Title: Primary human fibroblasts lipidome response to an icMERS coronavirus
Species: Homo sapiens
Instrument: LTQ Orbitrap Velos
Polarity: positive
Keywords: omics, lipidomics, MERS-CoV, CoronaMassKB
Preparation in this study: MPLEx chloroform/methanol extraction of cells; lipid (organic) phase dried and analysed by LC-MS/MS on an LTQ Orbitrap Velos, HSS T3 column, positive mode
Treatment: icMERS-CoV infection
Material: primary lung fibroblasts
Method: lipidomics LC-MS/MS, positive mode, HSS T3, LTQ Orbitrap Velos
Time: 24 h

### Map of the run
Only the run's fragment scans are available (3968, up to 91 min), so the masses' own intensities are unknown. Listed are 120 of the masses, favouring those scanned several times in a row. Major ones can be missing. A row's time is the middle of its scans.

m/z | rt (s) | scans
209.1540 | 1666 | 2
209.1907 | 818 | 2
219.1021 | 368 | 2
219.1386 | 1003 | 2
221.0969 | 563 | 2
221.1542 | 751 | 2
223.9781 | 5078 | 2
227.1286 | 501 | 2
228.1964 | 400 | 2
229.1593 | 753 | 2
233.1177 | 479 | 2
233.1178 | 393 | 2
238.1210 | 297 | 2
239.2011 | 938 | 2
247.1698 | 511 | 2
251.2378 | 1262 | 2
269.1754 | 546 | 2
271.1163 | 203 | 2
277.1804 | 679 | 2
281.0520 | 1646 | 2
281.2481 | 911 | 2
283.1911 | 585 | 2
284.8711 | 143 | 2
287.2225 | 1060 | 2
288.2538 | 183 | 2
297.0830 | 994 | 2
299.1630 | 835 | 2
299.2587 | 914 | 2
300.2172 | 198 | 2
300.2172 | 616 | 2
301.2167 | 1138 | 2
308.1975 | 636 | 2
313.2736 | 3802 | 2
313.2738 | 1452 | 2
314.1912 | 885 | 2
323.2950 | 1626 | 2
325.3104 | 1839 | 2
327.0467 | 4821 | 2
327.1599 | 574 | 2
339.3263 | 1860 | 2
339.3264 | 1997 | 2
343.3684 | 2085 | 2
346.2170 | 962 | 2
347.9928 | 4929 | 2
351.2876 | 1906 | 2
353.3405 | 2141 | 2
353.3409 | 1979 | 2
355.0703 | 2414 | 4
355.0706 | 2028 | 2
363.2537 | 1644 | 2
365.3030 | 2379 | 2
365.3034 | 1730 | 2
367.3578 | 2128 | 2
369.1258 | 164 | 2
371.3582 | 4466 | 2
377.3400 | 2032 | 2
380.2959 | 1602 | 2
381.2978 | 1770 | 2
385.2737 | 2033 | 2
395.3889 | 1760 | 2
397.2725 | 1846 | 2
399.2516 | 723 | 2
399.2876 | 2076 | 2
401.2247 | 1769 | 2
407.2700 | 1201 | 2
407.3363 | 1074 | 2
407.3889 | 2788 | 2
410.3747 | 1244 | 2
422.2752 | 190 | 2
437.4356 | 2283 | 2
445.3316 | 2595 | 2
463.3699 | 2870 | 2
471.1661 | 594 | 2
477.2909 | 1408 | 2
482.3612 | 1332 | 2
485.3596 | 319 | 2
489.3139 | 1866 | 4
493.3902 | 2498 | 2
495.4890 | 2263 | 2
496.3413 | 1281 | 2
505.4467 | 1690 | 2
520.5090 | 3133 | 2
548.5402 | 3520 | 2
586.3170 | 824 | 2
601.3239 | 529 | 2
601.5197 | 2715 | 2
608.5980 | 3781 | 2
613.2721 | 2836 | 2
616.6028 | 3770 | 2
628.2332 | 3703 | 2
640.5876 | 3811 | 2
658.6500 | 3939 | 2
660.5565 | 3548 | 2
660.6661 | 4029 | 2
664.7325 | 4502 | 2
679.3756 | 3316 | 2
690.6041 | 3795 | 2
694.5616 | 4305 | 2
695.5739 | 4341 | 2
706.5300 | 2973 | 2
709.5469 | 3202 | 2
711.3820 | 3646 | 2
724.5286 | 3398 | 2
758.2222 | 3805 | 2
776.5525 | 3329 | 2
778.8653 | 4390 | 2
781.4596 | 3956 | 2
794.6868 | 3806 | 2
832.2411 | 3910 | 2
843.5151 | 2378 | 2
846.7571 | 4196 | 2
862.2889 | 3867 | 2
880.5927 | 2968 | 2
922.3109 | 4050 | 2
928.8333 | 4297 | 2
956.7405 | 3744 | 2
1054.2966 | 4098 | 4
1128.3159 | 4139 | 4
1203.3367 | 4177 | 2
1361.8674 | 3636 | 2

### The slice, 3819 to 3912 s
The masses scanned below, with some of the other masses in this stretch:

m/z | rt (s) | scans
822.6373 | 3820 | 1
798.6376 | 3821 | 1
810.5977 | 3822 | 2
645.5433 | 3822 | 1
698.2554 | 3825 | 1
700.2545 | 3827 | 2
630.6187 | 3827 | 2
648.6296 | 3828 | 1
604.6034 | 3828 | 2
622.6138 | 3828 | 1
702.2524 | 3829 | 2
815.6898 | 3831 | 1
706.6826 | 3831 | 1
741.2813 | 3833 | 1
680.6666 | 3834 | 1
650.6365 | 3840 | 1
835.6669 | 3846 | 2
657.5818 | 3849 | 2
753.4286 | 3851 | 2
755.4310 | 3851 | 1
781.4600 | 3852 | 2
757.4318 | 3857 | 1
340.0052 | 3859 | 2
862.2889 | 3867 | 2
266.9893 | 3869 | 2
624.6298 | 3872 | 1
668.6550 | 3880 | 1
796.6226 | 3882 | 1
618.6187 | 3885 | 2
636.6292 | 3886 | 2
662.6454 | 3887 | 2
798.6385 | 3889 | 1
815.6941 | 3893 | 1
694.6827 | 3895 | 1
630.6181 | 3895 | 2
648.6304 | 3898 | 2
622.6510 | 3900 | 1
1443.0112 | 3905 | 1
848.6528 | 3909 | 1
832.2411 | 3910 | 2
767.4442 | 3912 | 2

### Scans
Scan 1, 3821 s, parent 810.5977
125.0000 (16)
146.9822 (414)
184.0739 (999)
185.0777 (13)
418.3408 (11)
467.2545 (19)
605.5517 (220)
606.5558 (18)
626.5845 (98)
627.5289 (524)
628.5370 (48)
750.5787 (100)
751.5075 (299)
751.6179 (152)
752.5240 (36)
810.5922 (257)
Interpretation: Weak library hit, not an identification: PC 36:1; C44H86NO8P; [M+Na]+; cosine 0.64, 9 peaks. Formula: undetermined.

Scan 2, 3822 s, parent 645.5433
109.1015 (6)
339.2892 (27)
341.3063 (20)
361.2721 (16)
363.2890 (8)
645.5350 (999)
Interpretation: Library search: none. Tentative formulas, best first: C39H74NaO5+ 0.15. By mass alone: 109.1015 C8H13+.

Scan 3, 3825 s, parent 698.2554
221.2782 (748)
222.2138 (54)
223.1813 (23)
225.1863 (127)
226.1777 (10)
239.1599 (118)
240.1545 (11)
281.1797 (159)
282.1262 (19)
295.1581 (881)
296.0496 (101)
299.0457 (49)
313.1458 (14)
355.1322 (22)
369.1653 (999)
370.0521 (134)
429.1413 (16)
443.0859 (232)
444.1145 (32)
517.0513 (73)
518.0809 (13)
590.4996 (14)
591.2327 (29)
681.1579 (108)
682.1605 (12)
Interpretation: Reads as siloxane background ion. A better scan would help confirm this. (p = 0.93)

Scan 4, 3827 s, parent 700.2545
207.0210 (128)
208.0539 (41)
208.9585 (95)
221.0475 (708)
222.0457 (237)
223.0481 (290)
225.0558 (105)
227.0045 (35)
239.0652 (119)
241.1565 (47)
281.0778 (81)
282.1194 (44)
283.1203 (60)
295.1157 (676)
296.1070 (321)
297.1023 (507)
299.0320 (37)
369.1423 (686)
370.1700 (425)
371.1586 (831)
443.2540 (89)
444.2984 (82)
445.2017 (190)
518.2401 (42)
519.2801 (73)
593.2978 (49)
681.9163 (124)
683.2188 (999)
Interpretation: Reads as siloxane background ion. A better scan would help confirm this. (p = 0.93)

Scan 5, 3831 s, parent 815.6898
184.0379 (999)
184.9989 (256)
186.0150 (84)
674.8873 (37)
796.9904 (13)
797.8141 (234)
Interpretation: A weak lead: SM 42:2;O2, C47H93N2O6P, [M+H]+. The selected precursor is its M+2 isotope peak. (p = 0.57)

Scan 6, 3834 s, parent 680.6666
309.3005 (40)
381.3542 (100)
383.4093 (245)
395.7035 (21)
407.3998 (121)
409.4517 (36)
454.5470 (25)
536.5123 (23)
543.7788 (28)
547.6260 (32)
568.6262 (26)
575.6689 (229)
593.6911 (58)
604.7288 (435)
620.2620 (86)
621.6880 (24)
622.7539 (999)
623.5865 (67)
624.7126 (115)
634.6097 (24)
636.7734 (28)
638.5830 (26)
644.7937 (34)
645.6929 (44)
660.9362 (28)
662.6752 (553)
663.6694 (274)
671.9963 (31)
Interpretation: Reads as inorganic or metal-containing ion. (p = 0.65)

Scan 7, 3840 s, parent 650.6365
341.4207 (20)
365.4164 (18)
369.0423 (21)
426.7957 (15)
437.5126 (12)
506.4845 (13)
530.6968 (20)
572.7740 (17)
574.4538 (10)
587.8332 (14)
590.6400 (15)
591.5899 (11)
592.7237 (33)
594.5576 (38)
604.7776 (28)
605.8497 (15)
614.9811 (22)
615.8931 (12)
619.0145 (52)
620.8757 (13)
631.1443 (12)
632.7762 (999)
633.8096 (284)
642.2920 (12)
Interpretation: Reads as inorganic or metal-containing ion. (p = 0.65)

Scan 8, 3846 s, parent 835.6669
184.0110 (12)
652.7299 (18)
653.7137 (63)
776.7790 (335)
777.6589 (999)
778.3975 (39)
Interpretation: Lipid SM 42:2;O2 (C47H93N2O6P, [M+Na]+); chains and positions are not fixed. A better scan would help confirm this. (p = 0.91).
Annotated peaks: m/z 777.6589 C45H91N2NaO4P+ (C2H2O2 lost)

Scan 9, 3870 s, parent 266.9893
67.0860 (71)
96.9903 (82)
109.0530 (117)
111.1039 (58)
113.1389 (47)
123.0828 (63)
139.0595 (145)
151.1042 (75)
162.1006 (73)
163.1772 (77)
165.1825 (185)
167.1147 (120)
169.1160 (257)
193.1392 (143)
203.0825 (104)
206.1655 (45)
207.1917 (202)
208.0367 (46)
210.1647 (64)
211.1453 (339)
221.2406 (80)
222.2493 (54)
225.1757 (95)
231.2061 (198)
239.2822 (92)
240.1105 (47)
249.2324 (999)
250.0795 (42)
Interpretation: Reads as inorganic or metal-containing ion. A better scan would help confirm this. (p = 0.78)

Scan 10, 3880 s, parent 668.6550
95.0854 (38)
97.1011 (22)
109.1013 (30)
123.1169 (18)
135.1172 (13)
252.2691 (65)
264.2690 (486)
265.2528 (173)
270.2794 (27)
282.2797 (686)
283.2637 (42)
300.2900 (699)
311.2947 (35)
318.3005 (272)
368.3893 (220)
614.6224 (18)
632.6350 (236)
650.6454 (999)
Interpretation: Likely the lipid Cer 42:0;O3 (C42H85NO4, [M+H]+). (p = 0.72).
Annotated peaks: m/z 252.2691 C17H34N+; m/z 264.2690 C18H34N+; m/z 265.2528 C18H33O+; m/z 282.2797 C18H36NO+; m/z 283.2637 C18H35O2+; m/z 300.2900 C18H38NO2+; m/z 318.3005 C18H40NO3+; m/z 368.3893 C24H50NO+; m/z 632.6350 C42H82NO2+ (2 H2O lost); m/z 650.6454 C42H84NO3+ (H2O lost)

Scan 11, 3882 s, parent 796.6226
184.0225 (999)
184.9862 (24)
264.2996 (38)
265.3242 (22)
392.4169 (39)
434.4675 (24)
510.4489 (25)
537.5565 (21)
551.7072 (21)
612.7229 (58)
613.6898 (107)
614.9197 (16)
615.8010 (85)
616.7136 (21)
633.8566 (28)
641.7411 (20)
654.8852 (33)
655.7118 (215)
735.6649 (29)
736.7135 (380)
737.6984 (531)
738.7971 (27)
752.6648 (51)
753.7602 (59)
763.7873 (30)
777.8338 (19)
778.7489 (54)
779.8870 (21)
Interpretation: Best ion formula, uncertain: C46H87NO7P+. A better scan would help confirm this. Much of the strong signal is not assigned to this ion.

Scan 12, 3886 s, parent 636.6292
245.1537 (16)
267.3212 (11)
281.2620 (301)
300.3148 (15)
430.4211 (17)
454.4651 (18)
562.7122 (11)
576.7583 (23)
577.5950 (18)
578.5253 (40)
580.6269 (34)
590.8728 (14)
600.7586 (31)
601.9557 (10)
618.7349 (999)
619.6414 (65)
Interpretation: Best ion formula, uncertain: C41H82NO3+. Much of the strong signal is not assigned to this ion.

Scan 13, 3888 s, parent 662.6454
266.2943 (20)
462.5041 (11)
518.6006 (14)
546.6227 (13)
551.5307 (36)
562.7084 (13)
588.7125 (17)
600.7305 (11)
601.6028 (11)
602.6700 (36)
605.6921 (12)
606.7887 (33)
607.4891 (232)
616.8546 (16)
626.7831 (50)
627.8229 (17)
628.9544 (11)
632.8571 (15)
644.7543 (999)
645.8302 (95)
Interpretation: Reads as inorganic or metal-containing ion. (p = 0.65)

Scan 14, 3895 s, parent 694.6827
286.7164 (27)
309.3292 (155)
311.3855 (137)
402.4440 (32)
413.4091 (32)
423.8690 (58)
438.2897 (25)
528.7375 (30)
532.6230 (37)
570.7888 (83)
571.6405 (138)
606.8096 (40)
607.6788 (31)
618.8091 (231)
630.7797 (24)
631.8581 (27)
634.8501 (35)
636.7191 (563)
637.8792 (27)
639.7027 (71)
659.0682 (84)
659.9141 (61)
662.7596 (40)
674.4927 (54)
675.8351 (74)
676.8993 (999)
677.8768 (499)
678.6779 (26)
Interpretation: Reads as inorganic or metal-containing ion. (p = 0.65)

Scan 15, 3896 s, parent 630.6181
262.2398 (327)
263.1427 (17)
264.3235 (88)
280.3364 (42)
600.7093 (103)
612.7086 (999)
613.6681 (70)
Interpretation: Composition C42H80NO2+; not identified further. A better scan would help confirm this. Much of the strong signal is not assigned to this ion.

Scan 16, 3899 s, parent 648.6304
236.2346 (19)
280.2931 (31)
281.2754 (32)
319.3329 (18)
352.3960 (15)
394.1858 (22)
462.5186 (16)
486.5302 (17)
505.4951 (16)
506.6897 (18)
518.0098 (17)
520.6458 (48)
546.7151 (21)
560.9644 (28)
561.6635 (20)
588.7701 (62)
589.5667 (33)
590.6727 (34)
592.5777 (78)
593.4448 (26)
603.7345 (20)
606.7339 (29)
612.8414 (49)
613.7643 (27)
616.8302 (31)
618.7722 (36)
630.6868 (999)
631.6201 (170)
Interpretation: Best ion formula, uncertain: C42H82NO3+.

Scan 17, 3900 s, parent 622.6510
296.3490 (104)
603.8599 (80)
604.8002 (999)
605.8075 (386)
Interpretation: Best ion formula, uncertain: C41H84NO2+.

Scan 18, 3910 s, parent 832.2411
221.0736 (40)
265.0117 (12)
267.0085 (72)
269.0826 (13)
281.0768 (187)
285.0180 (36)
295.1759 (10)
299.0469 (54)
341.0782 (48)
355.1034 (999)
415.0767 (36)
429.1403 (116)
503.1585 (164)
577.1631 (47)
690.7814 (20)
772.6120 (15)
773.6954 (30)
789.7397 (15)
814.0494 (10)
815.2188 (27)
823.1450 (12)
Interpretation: Reads as siloxane background ion. A better scan would help confirm this. (p = 0.93)

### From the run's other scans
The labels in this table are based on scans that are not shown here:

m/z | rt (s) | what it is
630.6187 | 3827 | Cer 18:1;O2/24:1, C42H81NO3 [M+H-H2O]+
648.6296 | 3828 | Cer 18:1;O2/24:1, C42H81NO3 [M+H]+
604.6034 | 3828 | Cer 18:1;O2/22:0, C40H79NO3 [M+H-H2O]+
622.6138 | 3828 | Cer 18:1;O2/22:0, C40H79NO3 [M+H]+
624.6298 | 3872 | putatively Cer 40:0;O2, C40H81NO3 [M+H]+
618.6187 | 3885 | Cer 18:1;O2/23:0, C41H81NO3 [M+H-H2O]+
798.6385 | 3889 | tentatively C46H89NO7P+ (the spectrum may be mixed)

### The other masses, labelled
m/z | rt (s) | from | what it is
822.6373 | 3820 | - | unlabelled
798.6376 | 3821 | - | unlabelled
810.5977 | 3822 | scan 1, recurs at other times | unlabelled (perhaps background, or a peak's tail)
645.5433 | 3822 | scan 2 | unlabelled
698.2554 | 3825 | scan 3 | probably a siloxane background ion
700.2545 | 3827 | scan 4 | probably a siloxane background ion
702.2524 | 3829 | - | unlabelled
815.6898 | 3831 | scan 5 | perhaps an isotope peak of C47H94N2O6P+
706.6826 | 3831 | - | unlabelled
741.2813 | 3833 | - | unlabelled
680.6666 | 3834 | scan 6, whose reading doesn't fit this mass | unlabelled
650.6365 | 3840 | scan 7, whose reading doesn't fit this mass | unlabelled
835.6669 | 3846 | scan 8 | likely SM 42:2;O2, C47H93N2O6P [M+Na]+
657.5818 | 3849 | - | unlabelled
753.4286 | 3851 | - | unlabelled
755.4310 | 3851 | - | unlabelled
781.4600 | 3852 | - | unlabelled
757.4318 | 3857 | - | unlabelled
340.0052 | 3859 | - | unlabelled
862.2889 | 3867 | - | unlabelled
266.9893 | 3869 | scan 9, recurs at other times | probably an inorganic or metal-containing ion (perhaps background, or a peak's tail)
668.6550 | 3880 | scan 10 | likely Cer 42:0;O3, C42H85NO4 [M+H]+
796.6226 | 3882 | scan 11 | tentatively C46H87NO7P+ (the spectrum may be mixed)
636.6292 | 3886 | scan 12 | tentatively C41H82NO3+ (the spectrum may be mixed)
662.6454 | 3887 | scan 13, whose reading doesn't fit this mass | unlabelled
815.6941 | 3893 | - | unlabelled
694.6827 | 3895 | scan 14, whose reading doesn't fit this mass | unlabelled
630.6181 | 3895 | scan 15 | probably C42H80NO2+ (the spectrum may be mixed)
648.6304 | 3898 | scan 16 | tentatively C42H82NO3+
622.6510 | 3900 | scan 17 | tentatively C41H84NO2+
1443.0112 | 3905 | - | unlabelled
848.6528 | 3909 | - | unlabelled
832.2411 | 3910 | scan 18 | probably a siloxane background ion
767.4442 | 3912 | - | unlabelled